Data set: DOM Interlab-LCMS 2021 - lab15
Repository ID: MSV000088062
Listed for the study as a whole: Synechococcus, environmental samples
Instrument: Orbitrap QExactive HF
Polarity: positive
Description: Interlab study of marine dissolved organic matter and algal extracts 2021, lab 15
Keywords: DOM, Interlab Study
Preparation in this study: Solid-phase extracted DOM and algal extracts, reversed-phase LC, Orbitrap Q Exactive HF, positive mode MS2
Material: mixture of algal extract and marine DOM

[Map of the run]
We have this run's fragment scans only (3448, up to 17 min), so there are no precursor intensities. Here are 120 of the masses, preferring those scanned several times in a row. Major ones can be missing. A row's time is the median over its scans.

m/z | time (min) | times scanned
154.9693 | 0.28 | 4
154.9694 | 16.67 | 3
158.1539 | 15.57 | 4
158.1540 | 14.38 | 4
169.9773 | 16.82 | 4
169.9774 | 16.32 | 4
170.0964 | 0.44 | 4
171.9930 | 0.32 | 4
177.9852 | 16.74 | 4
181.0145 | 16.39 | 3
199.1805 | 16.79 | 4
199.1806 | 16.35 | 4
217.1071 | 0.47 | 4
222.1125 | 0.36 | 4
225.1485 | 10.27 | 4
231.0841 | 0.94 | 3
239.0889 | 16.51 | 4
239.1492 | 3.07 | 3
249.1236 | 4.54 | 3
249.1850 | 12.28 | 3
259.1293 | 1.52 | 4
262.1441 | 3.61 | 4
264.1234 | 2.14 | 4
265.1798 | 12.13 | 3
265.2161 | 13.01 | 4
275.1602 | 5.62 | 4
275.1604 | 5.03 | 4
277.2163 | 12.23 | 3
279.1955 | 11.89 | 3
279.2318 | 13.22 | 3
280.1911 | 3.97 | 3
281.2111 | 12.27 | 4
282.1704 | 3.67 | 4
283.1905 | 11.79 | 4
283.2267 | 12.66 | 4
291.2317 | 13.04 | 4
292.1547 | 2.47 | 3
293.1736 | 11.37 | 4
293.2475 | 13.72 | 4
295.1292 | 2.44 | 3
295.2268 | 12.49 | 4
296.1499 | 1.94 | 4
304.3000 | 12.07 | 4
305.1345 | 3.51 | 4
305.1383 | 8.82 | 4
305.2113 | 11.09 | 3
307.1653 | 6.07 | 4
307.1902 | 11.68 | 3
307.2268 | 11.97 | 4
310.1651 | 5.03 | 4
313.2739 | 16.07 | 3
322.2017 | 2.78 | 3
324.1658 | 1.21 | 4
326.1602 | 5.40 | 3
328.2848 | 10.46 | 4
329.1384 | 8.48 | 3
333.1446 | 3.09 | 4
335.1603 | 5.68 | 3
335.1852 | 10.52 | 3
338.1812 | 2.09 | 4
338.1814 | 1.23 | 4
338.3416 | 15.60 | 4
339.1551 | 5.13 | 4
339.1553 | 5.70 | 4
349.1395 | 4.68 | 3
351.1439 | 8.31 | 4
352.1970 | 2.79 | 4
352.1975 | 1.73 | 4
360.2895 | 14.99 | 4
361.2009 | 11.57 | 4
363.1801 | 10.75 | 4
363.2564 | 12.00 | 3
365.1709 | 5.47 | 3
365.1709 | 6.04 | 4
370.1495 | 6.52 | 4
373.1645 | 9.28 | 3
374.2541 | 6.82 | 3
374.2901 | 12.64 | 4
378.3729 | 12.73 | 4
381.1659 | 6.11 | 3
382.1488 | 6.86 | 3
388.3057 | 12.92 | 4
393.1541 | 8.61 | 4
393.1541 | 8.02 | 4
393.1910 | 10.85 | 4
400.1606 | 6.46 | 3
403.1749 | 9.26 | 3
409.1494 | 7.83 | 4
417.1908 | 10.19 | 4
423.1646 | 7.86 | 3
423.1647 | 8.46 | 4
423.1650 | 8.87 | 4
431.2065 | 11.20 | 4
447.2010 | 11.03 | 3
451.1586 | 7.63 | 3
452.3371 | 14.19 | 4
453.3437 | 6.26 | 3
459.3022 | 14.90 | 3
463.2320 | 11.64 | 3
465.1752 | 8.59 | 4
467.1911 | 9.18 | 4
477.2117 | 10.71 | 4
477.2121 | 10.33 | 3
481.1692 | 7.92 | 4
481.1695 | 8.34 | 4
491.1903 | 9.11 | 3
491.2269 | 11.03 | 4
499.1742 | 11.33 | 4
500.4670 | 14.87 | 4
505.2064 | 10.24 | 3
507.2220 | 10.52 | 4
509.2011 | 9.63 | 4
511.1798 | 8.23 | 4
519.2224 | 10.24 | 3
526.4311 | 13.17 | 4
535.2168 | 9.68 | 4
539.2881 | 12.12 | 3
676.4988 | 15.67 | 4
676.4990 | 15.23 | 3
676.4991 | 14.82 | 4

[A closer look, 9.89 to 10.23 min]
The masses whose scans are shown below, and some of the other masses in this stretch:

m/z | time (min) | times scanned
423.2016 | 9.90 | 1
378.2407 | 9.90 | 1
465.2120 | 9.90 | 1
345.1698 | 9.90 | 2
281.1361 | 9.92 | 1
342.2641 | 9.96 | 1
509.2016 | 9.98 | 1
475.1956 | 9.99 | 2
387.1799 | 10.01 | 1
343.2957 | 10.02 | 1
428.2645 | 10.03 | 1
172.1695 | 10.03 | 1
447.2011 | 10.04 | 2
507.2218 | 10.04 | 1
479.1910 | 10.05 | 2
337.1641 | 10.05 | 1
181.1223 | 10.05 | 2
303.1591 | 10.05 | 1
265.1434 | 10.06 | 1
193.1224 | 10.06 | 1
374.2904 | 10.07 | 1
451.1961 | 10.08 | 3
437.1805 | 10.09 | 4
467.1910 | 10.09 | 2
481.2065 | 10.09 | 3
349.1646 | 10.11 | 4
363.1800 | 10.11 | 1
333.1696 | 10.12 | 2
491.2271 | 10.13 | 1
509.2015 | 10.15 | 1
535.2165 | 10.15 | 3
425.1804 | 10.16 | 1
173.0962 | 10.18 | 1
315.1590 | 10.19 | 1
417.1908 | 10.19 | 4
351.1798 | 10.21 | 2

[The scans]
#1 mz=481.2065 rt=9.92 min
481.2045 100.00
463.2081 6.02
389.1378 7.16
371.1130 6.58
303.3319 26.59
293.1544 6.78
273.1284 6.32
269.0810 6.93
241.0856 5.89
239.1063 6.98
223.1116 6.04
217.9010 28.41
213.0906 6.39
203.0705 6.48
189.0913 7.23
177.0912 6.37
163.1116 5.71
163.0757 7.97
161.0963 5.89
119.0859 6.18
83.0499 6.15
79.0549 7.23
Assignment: Small ions: 119.0859 C9H11+, 83.0499 C5H7O+, 79.0549 C6H7+.

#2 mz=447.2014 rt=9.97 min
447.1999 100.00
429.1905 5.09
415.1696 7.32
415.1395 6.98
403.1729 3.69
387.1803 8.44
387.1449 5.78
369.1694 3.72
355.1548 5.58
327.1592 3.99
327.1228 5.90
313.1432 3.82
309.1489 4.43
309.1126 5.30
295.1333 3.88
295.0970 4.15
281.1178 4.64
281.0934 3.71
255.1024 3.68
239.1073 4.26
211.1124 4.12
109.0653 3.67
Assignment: The ion is C24H31O8+. Confidence 0.98.
Annotated peaks: m/z 109.0653 C7H9O+; m/z 211.1124 C15H15O+; m/z 239.1073 C16H15O2+; m/z 255.1024 C16H15O3+; m/z 281.1178 C18H17O3+; m/z 295.1333 C19H19O3+; m/z 309.1489 C20H21O3+; m/z 313.1432 C19H21O4+; m/z 327.1228 C19H19O5+; m/z 327.1592 C20H23O4+; m/z 355.1548 C21H23O5+ (C3H8O3 lost); m/z 369.1694 C22H25O5+ (C2H6O3 lost); m/z 387.1449 C21H23O7+ (C3H8O lost); m/z 387.1803 C22H27O6+ (C2H4O2 lost); m/z 429.1905 C24H29O7+ (H2O lost); m/z 447.1999 precursor

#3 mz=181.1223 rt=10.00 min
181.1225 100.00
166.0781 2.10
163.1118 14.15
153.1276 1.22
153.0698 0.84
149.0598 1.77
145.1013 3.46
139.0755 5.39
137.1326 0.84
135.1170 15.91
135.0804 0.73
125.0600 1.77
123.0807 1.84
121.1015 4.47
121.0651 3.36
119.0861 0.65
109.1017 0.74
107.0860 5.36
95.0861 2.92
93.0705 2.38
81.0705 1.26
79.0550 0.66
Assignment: [M+H]+ of Dihydroactinidiolide (C11H16O2); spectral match. CC1(C)CCCC2(C)OC(=O)C=C12. (Benzofurans).
Annotated peaks: m/z 79.0550 C6H7+; m/z 81.0705 C6H9+; m/z 93.0705 C7H9+ (C4H8O2 lost); m/z 95.0861 C7H11+ (C4H6O2 lost); m/z 107.0860 C8H11+ (C3H6O2 lost); m/z 109.1017 C8H13+ (C3H4O2 lost); m/z 119.0861 C9H11+ (C2H6O2 lost); m/z 121.0651 C8H9O+ (C3H8O lost); m/z 121.1015 C9H13+ (C2H4O2 lost); m/z 123.0807 C8H11O+ (C3H6O lost); m/z 125.0600 C7H9O2+ (C4H8 lost); m/z 135.1170 C10H15+ (CH2O2 lost); m/z 137.1326 C10H17+ (CO2 lost); m/z 139.0755 C8H11O2+ (C3H6 lost); m/z 145.1013 C11H13+ (2 H2O lost); m/z 153.1276 C10H17O+ (CO lost); m/z 163.1118 C11H15O+ (H2O lost); m/z 181.1225 precursor

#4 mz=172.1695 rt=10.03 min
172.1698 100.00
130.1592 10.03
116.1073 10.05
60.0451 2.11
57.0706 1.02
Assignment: Likely N,N-Dibutylacetamide, CCCCN(CCCC)C(C)=O (C10H21NO, [M+H]+). Confidence 0.71.
Chance of each structure for C10H21NO [M+H]+: 71% N,N-Dibutylacetamide, CCCCN(CCCC)C(C)=O; 29% other
Annotated peaks: m/z 57.0706 C4H9+ from *CCCC; m/z 60.0451 C2H6NO+; m/z 116.1073 C6H14NO+ from *N(CCCC)C(C)=O; m/z 130.1592 C8H20N+ (C2H2O lost); m/z 172.1698 precursor

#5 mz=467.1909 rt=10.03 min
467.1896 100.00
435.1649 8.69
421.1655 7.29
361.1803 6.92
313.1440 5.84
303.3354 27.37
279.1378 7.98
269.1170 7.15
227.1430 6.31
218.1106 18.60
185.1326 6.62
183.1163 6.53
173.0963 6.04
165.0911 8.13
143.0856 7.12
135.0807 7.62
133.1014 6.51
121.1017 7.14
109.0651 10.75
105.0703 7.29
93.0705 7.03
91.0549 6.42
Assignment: Precursor loses CH4O to 435.1649, C12H20O10 to 143.0856. Small ions: 143.0856 C11H11+, 135.0807 C9H11O+, 133.1014 C10H13+, 121.1017 C9H13+, 109.0651 C7H9O+, 105.0703 C8H9+, 93.0705 C7H9+, 91.0549 C7H7+. Possible markers: 91.0549 (benzyl or tropylium).

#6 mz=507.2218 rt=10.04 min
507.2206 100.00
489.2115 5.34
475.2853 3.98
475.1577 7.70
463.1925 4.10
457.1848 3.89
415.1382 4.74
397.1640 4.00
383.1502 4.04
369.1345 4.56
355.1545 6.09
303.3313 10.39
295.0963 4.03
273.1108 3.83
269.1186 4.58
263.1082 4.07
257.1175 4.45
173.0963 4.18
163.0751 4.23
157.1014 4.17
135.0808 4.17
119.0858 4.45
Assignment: Best ion formula, uncertain: C26H35O10+. Confidence 0.57.
Annotated peaks: m/z 119.0858 C9H11+; m/z 135.0808 C9H11O+; m/z 157.1014 C12H13+; m/z 163.0751 C10H11O2+; m/z 173.0963 C12H13O+; m/z 257.1175 C16H17O3+; m/z 263.1082 C18H15O2+; m/z 269.1186 C17H17O3+; m/z 355.1545 C21H23O5+; m/z 397.1640 C23H25O6+; m/z 457.1848 C25H29O8+; m/z 489.2115 C26H33O9+ (H2O lost); m/z 507.2206 precursor

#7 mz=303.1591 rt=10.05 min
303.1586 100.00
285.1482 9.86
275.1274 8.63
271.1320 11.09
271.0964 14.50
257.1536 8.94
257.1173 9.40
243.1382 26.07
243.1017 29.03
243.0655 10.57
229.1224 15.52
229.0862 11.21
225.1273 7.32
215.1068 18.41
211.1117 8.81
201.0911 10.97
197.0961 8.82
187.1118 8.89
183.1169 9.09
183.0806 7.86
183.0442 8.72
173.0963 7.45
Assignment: The ion is C18H23O4+. Confidence 0.99.
Annotated peaks: m/z 173.0963 C12H13O+; m/z 183.0806 C13H11O+; m/z 183.1169 C14H15+; m/z 187.1118 C13H15O+; m/z 197.0961 C14H13O+; m/z 201.0911 C13H13O2+; m/z 211.1117 C15H15O+ (C3H8O3 lost); m/z 215.1068 C14H15O2+ (C4H8O2 lost); m/z 225.1273 C16H17O+ (C2H6O3 lost); m/z 229.0862 C14H13O3+ (C4H10O lost); m/z 229.1224 C15H17O2+ (C3H6O2 lost); m/z 243.1017 C15H15O3+ (C3H8O lost); m/z 243.1382 C16H19O2+ (C2H4O2 lost); m/z 257.1173 C16H17O3+ (C2H6O lost); m/z 257.1536 C17H21O2+ (CH2O2 lost); m/z 275.1274 C16H19O4+ (C2H4 lost); m/z 285.1482 C18H21O3+ (H2O lost); m/z 303.1586 precursor

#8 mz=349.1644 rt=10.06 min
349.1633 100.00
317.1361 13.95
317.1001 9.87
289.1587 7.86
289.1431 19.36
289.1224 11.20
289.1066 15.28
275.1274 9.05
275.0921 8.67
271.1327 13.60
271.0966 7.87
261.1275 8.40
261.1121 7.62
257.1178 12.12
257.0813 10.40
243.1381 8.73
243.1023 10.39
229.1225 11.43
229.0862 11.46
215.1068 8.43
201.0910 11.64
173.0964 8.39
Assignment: Likely formula C19H24O6 ([M+H]+, ion C19H25O6+). Confidence 0.84.
Annotated peaks: m/z 173.0964 C12H13O+; m/z 201.0910 C13H13O2+; m/z 215.1068 C14H15O2+; m/z 229.0862 C14H13O3+; m/z 229.1225 C15H17O2+; m/z 243.1023 C15H15O3+; m/z 243.1381 C16H19O2+; m/z 257.1178 C16H17O3+ (C3H8O3 lost); m/z 261.1121 C15H17O4+ (C4H8O2 lost); m/z 271.0966 C16H15O4+; m/z 271.1327 C17H19O3+ (C2H6O3 lost); m/z 275.0921 C15H15O5+ (C4H10O lost); m/z 275.1274 C16H19O4+ (C3H6O2 lost); m/z 289.1066 C16H17O5+ (C3H8O lost); m/z 289.1431 C17H21O4+ (C2H4O2 lost); m/z 349.1633 precursor

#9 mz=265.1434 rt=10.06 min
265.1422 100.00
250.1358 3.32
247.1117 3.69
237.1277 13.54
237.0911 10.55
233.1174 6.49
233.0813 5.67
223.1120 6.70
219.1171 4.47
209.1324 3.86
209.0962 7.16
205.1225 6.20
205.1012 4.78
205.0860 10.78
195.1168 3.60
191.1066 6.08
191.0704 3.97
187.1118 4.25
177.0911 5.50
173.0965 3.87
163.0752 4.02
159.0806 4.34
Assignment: Precursor loses CH4O to 233.1174, C2H4O2 to 205.1225.

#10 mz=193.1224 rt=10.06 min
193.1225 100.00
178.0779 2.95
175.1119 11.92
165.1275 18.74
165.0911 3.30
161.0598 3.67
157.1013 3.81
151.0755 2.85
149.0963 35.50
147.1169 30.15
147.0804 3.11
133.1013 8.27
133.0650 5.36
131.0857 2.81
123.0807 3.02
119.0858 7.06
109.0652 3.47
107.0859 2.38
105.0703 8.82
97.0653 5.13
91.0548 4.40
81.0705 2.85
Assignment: The ion is C12H17O2+. Confidence 1.00.
Annotated peaks: m/z 81.0705 C6H9+; m/z 91.0548 C7H7+; m/z 97.0653 C6H9O+ (C6H8O lost); m/z 105.0703 C8H9+ (C4H8O2 lost); m/z 107.0859 C8H11+ (C4H6O2 lost); m/z 109.0652 C7H9O+ (C5H8O lost); m/z 119.0858 C9H11+ (C3H6O2 lost); m/z 123.0807 C8H11O+ (C4H6O lost); m/z 131.0857 C10H11+ (C2H6O2 lost); m/z 133.0650 C9H9O+ (C3H8O lost); m/z 133.1013 C10H13+ (C2H4O2 lost); m/z 147.0804 C10H11O+ (C2H6O lost); m/z 147.1169 C11H15+ (CH2O2 lost); m/z 149.0963 C10H13O+ (C2H4O lost); m/z 151.0755 C9H11O2+ (C3H6 lost); m/z 157.1013 C12H13+ (2 H2O lost); m/z 165.0911 C10H13O2+ (C2H4 lost); m/z 165.1275 C11H17O+ (CO lost); m/z 175.1119 C12H15O+ (H2O lost); m/z 193.1225 precursor

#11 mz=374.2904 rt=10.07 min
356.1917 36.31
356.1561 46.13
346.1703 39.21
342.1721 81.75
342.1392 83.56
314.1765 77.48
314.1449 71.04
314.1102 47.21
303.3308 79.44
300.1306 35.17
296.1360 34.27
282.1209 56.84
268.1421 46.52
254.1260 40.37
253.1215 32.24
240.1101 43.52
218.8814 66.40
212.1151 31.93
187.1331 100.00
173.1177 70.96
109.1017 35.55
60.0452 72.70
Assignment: Best ion formula, uncertain: C20H40NO5+.

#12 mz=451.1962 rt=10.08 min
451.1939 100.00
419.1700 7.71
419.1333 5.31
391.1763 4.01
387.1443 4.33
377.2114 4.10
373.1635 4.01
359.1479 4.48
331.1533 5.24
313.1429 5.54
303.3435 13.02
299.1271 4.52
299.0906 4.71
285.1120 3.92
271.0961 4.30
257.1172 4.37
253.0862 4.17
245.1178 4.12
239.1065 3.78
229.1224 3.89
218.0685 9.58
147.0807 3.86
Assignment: Precursor loses CH4O to 419.1700, C2H4O2 to 391.1763.

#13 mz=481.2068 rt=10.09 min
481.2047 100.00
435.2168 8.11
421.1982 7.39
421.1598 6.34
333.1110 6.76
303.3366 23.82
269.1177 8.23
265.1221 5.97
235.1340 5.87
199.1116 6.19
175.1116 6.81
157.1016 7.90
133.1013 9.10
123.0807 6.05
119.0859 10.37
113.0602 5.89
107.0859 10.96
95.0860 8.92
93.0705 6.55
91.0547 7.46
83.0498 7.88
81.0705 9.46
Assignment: Precursor loses C12H20O10 to 157.1016. Small ions: 157.1016 C12H13+, 133.1013 C10H13+, 123.0807 C8H11O+, 119.0859 C9H11+, 113.0602 C6H9O2+, 107.0859 C8H11+, 95.0860 C7H11+, 93.0705 C7H9+, 91.0547 C7H7+, 83.0498 C5H7O+, 81.0705 C6H9+. Possible markers: 91.0547 (benzyl or tropylium).

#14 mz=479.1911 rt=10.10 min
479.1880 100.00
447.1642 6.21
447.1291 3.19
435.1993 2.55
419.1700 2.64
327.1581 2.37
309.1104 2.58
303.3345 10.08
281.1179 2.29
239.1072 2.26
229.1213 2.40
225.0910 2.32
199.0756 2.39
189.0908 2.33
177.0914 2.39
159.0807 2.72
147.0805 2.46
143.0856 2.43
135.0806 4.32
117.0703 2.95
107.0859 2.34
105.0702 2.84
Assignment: Precursor loses C2H4O2 to 419.1700. Small ions: 143.0856 C11H11+, 135.0806 C9H11O+, 117.0703 C9H9+, 107.0859 C8H11+, 105.0702 C8H9+.

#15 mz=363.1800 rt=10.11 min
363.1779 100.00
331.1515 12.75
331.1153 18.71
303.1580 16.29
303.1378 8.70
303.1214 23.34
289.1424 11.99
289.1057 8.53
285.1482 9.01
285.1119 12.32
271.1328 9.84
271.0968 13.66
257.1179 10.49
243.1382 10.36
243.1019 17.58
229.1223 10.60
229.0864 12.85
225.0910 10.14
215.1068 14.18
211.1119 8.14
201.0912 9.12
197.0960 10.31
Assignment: Unknown.

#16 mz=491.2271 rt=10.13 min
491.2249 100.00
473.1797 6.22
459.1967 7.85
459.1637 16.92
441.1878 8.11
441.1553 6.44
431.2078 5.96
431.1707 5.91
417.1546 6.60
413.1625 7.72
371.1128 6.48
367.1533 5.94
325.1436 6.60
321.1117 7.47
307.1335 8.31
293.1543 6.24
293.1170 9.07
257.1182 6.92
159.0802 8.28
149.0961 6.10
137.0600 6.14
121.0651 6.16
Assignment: Best ion formula, uncertain: C26H35O9+.

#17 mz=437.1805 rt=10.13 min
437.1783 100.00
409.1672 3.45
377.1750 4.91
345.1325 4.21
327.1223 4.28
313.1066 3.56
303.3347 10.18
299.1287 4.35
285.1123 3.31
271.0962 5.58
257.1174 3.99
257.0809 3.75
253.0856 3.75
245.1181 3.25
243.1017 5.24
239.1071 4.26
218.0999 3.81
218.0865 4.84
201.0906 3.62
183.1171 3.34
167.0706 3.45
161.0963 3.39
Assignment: Precursor loses C6H12O6 to 257.1174.

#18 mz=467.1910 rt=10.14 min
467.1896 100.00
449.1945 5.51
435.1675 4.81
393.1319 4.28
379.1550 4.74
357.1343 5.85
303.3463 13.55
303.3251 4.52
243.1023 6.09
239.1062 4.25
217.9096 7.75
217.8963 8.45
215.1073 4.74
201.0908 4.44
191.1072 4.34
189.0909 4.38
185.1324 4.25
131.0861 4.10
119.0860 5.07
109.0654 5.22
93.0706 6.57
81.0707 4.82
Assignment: Best ion formula, uncertain: C23H31O10+. Confidence 0.57.
Annotated peaks: m/z 81.0707 C6H9+; m/z 93.0706 C7H9+; m/z 109.0654 C7H9O+; m/z 119.0860 C9H11+; m/z 131.0861 C10H11+; m/z 185.1324 C14H17+; m/z 189.0909 C12H13O2+; m/z 191.1072 C12H15O2+; m/z 201.0908 C13H13O2+; m/z 215.1073 C14H15O2+; m/z 239.1062 C16H15O2+; m/z 243.1023 C15H15O3+; m/z 357.1343 C20H21O6+; m/z 435.1675 C22H27O9+ (CH4O lost); m/z 467.1896 precursor

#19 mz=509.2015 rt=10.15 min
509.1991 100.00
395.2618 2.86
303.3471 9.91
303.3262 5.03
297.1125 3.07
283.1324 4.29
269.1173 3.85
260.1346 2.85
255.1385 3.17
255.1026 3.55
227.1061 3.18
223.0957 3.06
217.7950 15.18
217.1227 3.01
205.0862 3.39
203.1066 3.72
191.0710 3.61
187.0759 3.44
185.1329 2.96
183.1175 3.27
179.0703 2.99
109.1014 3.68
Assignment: Small ions: 109.1014 C8H13+.

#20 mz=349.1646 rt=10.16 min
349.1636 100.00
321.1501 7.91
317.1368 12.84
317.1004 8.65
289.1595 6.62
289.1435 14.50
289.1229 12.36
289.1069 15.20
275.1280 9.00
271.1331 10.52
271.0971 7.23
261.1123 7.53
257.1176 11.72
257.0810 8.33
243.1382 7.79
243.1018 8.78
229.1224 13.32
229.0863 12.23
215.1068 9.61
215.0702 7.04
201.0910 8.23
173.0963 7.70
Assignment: Likely formula C19H24O6 ([M+H]+, ion C19H25O6+). Confidence 0.85.
Annotated peaks: m/z 173.0963 C12H13O+; m/z 201.0910 C13H13O2+; m/z 215.0702 C13H11O3+; m/z 215.1068 C14H15O2+; m/z 229.0863 C14H13O3+; m/z 229.1224 C15H17O2+; m/z 243.1018 C15H15O3+; m/z 243.1382 C16H19O2+; m/z 257.1176 C16H17O3+ (C3H8O3 lost); m/z 261.1123 C15H17O4+ (C4H8O2 lost); m/z 271.0971 C16H15O4+; m/z 271.1331 C17H19O3+ (C2H6O3 lost); m/z 275.1280 C16H19O4+ (C3H6O2 lost); m/z 289.1069 C16H17O5+ (C3H8O lost); m/z 289.1435 C17H21O4+ (C2H4O2 lost); m/z 349.1636 precursor

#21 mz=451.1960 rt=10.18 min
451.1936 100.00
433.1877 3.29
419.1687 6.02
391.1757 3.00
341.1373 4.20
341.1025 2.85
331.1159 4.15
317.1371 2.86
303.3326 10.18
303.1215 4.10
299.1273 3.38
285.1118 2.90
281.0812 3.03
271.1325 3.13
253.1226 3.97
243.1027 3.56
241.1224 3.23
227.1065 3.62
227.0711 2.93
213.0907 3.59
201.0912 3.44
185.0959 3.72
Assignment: Precursor loses C2H4O2 to 391.1757, C6H12O6 to 271.1325.

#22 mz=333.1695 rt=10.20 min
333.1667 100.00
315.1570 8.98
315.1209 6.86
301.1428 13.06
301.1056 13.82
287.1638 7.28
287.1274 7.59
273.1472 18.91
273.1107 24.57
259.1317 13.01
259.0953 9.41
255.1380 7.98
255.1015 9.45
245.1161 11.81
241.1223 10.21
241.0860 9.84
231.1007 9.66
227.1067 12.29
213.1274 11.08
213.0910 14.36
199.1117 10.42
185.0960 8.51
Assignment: Precursor loses CH4O to 301.1428, CH2O2 to 287.1638, C2H6O to 287.1274.

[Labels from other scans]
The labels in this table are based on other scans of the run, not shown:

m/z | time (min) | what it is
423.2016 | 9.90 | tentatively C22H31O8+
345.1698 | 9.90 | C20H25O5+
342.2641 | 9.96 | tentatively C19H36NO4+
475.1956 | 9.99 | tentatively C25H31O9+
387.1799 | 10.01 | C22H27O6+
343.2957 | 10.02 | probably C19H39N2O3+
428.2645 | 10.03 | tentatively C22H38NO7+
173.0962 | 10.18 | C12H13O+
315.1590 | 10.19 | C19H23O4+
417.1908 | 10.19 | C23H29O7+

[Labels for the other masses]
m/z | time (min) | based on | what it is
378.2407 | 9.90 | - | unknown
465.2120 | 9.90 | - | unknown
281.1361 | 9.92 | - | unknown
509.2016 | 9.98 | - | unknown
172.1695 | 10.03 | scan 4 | likely N,N-Dibutylacetamide, C10H21NO [M+H]+, usually a lab contaminant
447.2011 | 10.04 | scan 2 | C24H31O8+
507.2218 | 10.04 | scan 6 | tentatively C26H35O10+
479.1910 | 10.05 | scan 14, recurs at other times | unknown (perhaps background, or a peak's tail)
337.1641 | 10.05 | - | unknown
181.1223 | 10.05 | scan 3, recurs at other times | putatively Dihydroactinidiolide, C11H16O2 [M+H]+ (perhaps background, or a peak's tail)
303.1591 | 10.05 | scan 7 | C18H23O4+
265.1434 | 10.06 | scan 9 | unknown
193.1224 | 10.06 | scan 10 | C12H17O2+
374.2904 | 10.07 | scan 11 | tentatively C20H40NO5+
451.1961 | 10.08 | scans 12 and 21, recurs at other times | unknown (perhaps background, or a peak's tail)
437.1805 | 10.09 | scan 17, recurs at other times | unknown (perhaps background, or a peak's tail)
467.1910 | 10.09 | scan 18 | tentatively C23H31O10+
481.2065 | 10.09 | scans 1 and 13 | unknown
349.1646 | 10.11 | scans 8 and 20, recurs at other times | probably C19H24O6 [M+H]+ (perhaps background, or a peak's tail)
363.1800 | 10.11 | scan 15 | unknown
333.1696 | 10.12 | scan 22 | unknown
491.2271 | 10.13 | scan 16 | tentatively C26H35O9+
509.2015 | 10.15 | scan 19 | unknown
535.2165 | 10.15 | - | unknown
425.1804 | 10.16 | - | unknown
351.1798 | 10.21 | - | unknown